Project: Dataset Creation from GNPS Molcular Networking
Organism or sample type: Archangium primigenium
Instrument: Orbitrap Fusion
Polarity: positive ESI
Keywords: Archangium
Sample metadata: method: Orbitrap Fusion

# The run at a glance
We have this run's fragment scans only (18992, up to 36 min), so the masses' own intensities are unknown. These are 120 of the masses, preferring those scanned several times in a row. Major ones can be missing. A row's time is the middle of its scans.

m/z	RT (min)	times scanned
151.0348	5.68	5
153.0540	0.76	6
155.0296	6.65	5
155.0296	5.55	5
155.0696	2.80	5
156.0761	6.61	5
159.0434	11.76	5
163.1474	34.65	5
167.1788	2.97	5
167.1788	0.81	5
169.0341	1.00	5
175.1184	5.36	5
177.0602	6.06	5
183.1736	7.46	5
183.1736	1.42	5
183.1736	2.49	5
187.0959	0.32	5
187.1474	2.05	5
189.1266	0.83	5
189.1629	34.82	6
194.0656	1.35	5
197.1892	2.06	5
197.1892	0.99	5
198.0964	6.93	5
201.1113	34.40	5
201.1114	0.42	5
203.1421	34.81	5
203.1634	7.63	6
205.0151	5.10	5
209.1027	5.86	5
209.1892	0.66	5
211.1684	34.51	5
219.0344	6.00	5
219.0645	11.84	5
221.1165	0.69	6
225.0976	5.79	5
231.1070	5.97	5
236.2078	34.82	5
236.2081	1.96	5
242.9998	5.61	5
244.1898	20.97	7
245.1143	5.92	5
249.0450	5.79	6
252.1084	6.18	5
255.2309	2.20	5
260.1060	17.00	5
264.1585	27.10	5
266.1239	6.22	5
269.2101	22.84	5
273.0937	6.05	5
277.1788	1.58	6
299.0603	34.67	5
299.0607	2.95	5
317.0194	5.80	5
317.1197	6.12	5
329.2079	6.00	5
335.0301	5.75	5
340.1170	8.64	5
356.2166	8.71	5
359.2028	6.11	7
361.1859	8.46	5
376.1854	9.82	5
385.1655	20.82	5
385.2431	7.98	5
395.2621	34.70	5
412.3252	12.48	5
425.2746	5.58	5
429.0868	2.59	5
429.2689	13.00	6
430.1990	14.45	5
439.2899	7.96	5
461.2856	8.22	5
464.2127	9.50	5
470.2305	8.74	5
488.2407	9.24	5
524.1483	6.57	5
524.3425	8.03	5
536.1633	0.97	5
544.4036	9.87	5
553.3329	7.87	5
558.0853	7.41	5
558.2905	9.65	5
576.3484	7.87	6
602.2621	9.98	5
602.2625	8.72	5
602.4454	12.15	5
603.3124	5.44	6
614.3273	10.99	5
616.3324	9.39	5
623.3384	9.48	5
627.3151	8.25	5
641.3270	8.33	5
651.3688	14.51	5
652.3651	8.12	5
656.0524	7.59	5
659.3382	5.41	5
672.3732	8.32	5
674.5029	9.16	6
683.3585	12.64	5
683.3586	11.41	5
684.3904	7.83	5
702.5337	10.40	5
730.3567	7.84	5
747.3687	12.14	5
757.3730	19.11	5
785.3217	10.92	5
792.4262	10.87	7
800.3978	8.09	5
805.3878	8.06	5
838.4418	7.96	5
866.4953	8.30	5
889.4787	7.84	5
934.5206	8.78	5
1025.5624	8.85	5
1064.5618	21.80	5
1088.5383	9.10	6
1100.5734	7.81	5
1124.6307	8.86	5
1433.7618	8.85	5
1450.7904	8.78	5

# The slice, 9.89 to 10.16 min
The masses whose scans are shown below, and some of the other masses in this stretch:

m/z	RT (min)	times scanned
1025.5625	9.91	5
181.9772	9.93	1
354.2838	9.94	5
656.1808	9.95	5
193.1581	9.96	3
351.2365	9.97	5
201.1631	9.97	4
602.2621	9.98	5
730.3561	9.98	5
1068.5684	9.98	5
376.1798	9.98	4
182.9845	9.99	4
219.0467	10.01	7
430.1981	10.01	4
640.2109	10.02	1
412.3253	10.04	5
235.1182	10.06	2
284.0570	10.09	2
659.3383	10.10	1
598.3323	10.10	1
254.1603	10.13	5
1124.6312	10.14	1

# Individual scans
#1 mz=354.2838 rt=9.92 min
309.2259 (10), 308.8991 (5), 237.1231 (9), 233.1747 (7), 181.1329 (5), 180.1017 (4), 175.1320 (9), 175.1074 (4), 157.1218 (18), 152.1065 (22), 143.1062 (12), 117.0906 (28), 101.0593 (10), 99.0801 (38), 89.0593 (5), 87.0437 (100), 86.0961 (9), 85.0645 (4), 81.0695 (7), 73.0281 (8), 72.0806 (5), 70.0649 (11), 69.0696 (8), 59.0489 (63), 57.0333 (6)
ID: Ion formula probably C17H40NO6+. Estimated probability 0.87. Likely class: Organooxygen compounds.
Peak assignments: 57.0333 = C3H5O+; 59.0489 = C3H7O+; 69.0696 = C5H9+; 73.0281 = C3H5O2+; 81.0695 = C6H9+; 85.0645 = C5H9O+; 87.0437 = C4H7O2+; 89.0593 = C4H9O2+; 99.0801 = C6H11O+; 101.0593 = C5H9O2+; 117.0906 = C6H13O2+; 143.1062 = C8H15O2+; 152.1065 = C9H14NO+; 157.1218 = C9H17O2+; 175.1320 = C9H19O3+; 309.2259 = C15H33O6+ (C2H7N lost)

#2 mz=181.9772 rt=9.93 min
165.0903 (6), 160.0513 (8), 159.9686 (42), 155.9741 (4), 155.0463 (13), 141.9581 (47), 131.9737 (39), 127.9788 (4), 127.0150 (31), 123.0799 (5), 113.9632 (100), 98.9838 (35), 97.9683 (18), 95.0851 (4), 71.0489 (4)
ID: Likely inorganic or metal-containing ion. Estimated probability 0.80.

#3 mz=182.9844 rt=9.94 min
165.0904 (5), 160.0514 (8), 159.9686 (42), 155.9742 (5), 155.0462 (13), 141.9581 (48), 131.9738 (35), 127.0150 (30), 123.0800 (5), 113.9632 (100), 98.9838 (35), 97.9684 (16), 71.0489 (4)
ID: Likely iron adduct ion: FeC5H7N2O2+. Estimated probability 0.93.

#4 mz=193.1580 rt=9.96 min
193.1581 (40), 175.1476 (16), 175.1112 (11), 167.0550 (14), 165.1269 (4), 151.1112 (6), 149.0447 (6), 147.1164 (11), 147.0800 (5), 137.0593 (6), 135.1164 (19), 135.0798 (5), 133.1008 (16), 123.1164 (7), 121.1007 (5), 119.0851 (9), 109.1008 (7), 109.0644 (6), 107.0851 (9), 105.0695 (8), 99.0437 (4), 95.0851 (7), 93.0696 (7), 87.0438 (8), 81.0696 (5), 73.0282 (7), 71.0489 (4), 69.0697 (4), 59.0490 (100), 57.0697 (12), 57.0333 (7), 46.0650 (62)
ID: C13H21O+; most likely C13H20O as [M+H]+. No structure assigned. Estimated probability 0.80.
Peak assignments: 57.0333 = C3H5O+ (C10H16 lost); 57.0697 = C4H9+ (C9H12O lost); 59.0490 = C3H7O+ (C10H14 lost); 69.0697 = C5H9+ (C8H12O lost); 71.0489 = C4H7O+ (C9H14 lost); 81.0696 = C6H9+ (C7H12O lost); 93.0696 = C7H9+ (C6H12O lost); 95.0851 = C7H11+ (C6H10O lost); 105.0695 = C8H9+ (C5H12O lost); 107.0851 = C8H11+ (C5H10O lost); 109.0644 = C7H9O+ (C6H12 lost); 109.1008 = C8H13+ (C5H8O lost); 119.0851 = C9H11+ (C4H10O lost); 121.1007 = C9H13+ (C4H8O lost); 123.1164 = C9H15+ (C4H6O lost); 133.1008 = C10H13+ (C3H8O lost); 135.0798 = C9H11O+ (C4H10 lost); 135.1164 = C10H15+ (C3H6O lost); 147.1164 = C11H15+ (C2H6O lost); 151.1112 = C10H15O+ (C3H6 lost); 165.1269 = C11H17O+ (C2H4 lost); 175.1476 = C13H19+ (H2O lost); 193.1581 = precursor

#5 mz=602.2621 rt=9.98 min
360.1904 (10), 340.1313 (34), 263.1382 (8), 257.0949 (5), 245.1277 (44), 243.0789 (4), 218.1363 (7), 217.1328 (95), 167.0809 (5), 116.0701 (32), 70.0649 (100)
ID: C29H40N5O7S+; most likely C29H39N5O7S as [M+H]+. No structure assigned. Estimated probability 0.99. Likely class: Polypeptides.
Peak assignments: 70.0649 = C4H8N+; 116.0701 = C5H10NO2+; 167.0809 = C8H11N2O2+; 217.1328 = C13H17N2O+; 245.1277 = C14H17N2O2+; 263.1382 = C14H19N2O3+; 340.1313 = C15H22N3O4S+
Possible structures for C29H39N5O7S [M+H]+ (probability): CSCCC(NC(=O)C1CCC(=O)N1)C(=O)N1CCCC1C(=O)NC(Cc1ccccc1)C(=O)N1CCCC1C(=O)O (in silico) 0.21; not listed 0.79

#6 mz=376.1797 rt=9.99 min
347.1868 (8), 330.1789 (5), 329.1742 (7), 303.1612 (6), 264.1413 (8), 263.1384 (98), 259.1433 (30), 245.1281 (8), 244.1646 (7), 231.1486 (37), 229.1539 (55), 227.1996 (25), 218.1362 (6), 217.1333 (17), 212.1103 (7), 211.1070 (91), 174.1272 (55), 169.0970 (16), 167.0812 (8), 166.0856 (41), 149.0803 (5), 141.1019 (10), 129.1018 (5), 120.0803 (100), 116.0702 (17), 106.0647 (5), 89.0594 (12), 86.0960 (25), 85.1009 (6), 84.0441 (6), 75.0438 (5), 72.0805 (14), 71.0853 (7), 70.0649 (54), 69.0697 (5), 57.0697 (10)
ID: Low-mass fragments fit 174.1272 C12H16N+, 169.0970 C8H13N2O2+, 167.0812 C8H11N2O2+, 166.0856 C9H12NO2+, 141.1019 C7H13N2O+, 120.0803 C8H10N+, 116.0702 C5H10NO2+, 89.0594 C4H9O2+, 86.0960 C5H12N+, 85.1009 C6H13+, 84.0441 C4H6NO+, 75.0438 C3H7O2+, 72.0805 C4H10N+, 71.0853 C5H11+, 70.0649 C4H8N+, 69.0697 C5H9+, 57.0697 C4H9+. Often a marker: 120.0803 (phenylalanine immonium), 86.0960 (leucine or isoleucine immonium), 70.0649 (proline immonium); isomers are possible.

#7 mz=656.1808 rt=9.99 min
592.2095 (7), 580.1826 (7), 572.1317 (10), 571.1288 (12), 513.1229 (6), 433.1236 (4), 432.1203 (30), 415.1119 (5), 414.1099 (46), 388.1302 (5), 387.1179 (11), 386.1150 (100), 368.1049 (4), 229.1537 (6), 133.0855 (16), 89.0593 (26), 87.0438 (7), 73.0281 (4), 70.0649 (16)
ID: Low-mass fragments fit 133.0855 C6H13O3+, 89.0593 C4H9O2+, 87.0438 C4H7O2+, 70.0649 C4H8N+. Often a marker: 133.0855 (polyethylene glycol unit), 89.0593 (polyethylene glycol unit), 70.0649 (proline immonium); isomers are possible.

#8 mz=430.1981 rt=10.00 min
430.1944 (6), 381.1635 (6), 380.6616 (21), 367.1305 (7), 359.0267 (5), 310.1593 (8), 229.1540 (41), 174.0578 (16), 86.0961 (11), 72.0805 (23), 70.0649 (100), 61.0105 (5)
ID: Low-mass fragments fit 86.0961 C5H12N+, 72.0805 C4H10N+, 70.0649 C4H8N+. Often a marker: 70.0649 (proline immonium); isomers are possible.

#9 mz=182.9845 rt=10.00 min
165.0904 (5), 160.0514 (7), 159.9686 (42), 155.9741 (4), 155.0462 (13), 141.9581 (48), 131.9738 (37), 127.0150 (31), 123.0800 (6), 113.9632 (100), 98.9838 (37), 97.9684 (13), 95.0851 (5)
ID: Likely iron adduct ion: FeC5H7N2O2+. Estimated probability 0.93.

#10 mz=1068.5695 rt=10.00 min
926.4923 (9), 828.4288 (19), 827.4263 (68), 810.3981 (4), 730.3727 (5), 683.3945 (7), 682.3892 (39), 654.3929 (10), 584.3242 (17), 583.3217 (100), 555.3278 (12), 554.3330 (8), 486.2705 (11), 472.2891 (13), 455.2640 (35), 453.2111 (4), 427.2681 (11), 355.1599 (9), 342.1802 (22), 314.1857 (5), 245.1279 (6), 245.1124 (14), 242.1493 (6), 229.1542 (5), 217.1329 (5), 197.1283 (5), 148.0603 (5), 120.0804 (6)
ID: Low-mass fragments fit 148.0603 C5H10NO4+, 120.0804 C8H10N+.

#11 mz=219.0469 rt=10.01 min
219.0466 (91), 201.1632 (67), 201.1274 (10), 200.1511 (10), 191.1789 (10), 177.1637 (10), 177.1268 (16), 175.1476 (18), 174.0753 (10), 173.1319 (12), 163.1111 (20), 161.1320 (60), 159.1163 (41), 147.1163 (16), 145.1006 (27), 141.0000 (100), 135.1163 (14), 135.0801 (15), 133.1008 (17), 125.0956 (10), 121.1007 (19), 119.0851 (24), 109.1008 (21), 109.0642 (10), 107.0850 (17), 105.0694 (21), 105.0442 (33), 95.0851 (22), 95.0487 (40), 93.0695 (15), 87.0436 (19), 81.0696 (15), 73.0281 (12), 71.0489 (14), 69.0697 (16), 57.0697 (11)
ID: Best structure, with high confidence: Diphenylsulfone, O=S(=O)(c1ccccc1)c1ccccc1 (C12H10O2S, [M+H]+).

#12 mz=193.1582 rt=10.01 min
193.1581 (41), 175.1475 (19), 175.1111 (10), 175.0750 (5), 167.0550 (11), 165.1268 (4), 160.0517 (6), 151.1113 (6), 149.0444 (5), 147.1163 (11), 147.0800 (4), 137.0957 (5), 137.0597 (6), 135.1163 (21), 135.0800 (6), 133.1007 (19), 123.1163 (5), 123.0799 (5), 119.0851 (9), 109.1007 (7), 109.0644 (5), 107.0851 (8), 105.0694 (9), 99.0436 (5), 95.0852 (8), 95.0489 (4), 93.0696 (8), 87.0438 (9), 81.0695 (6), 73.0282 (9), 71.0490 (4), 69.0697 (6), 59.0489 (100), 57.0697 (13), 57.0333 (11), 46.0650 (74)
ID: C13H21O+; most likely C13H20O as [M+H]+. No structure assigned. Estimated probability 0.80.
Peak assignments: 57.0333 = C3H5O+ (C10H16 lost); 57.0697 = C4H9+ (C9H12O lost); 59.0489 = C3H7O+ (C10H14 lost); 69.0697 = C5H9+ (C8H12O lost); 71.0490 = C4H7O+ (C9H14 lost); 81.0695 = C6H9+ (C7H12O lost); 93.0696 = C7H9+ (C6H12O lost); 95.0489 = C6H7O+ (C7H14 lost); 95.0852 = C7H11+ (C6H10O lost); 105.0694 = C8H9+ (C5H12O lost); 107.0851 = C8H11+ (C5H10O lost); 109.0644 = C7H9O+ (C6H12 lost); 109.1007 = C8H13+ (C5H8O lost); 119.0851 = C9H11+ (C4H10O lost); 123.0799 = C8H11O+ (C5H10 lost); 123.1163 = C9H15+ (C4H6O lost); 133.1007 = C10H13+ (C3H8O lost); 135.0800 = C9H11O+ (C4H10 lost); 135.1163 = C10H15+ (C3H6O lost); 137.0957 = C9H13O+ (C4H8 lost); 147.1163 = C11H15+ (C2H6O lost); 151.1113 = C10H15O+ (C3H6 lost); 165.1268 = C11H17O+ (C2H4 lost); 175.1475 = C13H19+ (H2O lost); 193.1581 = precursor

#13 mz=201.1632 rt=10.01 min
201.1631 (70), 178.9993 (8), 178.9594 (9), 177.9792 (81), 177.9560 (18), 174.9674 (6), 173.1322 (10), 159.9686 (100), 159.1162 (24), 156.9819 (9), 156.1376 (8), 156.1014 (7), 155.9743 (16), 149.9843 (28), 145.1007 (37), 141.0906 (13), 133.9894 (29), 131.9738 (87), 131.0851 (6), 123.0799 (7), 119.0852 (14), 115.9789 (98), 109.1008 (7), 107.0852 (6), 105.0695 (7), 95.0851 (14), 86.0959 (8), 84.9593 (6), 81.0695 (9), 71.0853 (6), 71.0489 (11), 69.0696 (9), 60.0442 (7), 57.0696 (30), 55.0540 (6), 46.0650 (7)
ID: Ion formula probably C15H21+. Much of the strong signal is not assigned to this ion.

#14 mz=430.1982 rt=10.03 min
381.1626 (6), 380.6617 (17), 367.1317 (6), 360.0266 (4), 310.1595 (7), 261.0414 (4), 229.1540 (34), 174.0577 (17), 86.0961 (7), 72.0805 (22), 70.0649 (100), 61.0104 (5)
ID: Low-mass fragments fit 86.0961 C5H12N+, 72.0805 C4H10N+, 70.0649 C4H8N+. Often a marker: 70.0649 (proline immonium); isomers are possible.

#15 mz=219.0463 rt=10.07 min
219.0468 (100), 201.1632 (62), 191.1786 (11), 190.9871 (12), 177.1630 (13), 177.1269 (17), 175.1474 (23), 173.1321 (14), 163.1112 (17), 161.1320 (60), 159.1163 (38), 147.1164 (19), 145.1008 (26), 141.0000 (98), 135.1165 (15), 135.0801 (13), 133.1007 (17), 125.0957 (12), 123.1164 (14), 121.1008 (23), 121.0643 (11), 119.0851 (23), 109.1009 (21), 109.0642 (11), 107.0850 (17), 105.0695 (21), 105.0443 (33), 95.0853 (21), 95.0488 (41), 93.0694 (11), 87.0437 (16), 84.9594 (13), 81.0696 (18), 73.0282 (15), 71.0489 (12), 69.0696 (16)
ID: Best structure, with high confidence: Diphenylsulfone, O=S(=O)(c1ccccc1)c1ccccc1 (C12H10O2S, [M+H]+).

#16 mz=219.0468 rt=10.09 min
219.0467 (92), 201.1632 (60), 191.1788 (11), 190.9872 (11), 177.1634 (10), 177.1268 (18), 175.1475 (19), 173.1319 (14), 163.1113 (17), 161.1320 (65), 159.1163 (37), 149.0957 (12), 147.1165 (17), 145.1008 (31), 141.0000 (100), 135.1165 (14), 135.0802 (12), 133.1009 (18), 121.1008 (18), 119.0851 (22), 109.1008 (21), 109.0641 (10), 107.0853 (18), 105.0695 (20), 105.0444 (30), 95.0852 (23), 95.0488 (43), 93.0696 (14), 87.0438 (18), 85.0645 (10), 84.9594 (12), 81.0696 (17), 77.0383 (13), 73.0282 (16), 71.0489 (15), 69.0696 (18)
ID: Best structure, with high confidence: Diphenylsulfone, O=S(=O)(c1ccccc1)c1ccccc1 (C12H10O2S, [M+H]+).

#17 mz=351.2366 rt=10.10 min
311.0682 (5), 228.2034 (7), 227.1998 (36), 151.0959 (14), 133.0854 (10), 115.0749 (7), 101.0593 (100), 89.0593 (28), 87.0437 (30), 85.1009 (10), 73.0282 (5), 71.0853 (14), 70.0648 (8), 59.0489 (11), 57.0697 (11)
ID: C17H35O7+; most likely C17H34O7 as [M+H]+. No structure assigned. Estimated probability 0.88.
Peak assignments: 57.0697 = C4H9+; 59.0489 = C3H7O+; 71.0853 = C5H11+; 73.0282 = C3H5O2+; 85.1009 = C6H13+; 87.0437 = C4H7O2+; 89.0593 = C4H9O2+; 101.0593 = C5H9O2+; 115.0749 = C6H11O2+; 133.0854 = C6H13O3+; 151.0959 = C6H15O4+; 227.1998 = C14H27O2+ (C3H8O5 lost)

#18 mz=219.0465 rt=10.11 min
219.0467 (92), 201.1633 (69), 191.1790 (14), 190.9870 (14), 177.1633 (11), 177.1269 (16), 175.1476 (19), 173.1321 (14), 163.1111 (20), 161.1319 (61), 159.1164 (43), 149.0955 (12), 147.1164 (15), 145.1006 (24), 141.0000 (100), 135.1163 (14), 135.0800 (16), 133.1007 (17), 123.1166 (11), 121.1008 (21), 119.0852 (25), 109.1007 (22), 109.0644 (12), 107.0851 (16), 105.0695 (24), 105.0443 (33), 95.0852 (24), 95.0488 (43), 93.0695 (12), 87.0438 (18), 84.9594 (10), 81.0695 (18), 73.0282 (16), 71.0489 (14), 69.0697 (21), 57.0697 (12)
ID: Best structure, with high confidence: Diphenylsulfone, O=S(=O)(c1ccccc1)c1ccccc1 (C12H10O2S, [M+H]+).

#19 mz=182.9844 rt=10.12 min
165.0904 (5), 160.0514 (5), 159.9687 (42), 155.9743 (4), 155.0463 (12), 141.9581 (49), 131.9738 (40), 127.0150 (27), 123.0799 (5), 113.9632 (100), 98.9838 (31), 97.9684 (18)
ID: Likely iron adduct ion: FeC5H7N2O2+. Estimated probability 0.93.

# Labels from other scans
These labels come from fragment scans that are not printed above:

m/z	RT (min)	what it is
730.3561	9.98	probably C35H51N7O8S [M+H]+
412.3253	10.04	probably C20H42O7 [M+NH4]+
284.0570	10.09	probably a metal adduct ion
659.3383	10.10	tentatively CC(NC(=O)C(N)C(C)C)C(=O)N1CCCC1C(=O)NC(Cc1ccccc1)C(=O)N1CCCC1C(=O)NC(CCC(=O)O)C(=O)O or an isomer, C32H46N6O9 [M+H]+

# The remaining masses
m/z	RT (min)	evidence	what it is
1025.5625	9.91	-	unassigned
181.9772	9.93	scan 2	probably an inorganic or metal-containing ion
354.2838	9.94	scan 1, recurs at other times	tentatively C17H40NO6+ (perhaps background, or a peak's tail)
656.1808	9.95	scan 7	unassigned
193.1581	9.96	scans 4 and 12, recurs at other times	probably C13H20O [M+H]+ (perhaps background, or a peak's tail)
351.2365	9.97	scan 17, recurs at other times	probably C17H34O7 [M+H]+ (perhaps background, or a peak's tail)
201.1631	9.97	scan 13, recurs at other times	tentatively C15H21+ (the spectrum may be mixed) (perhaps background, or a peak's tail)
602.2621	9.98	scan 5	probably C29H39N5O7S [M+H]+
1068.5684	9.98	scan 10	unassigned
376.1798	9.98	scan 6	unassigned
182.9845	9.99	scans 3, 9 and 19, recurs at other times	probably an iron adduct ion (perhaps background, or a peak's tail)
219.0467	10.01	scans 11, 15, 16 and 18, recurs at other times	likely Diphenylsulfone, C12H10O2S [M+H]+, usually a lab contaminant (perhaps background, or a peak's tail)
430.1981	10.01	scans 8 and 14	unassigned
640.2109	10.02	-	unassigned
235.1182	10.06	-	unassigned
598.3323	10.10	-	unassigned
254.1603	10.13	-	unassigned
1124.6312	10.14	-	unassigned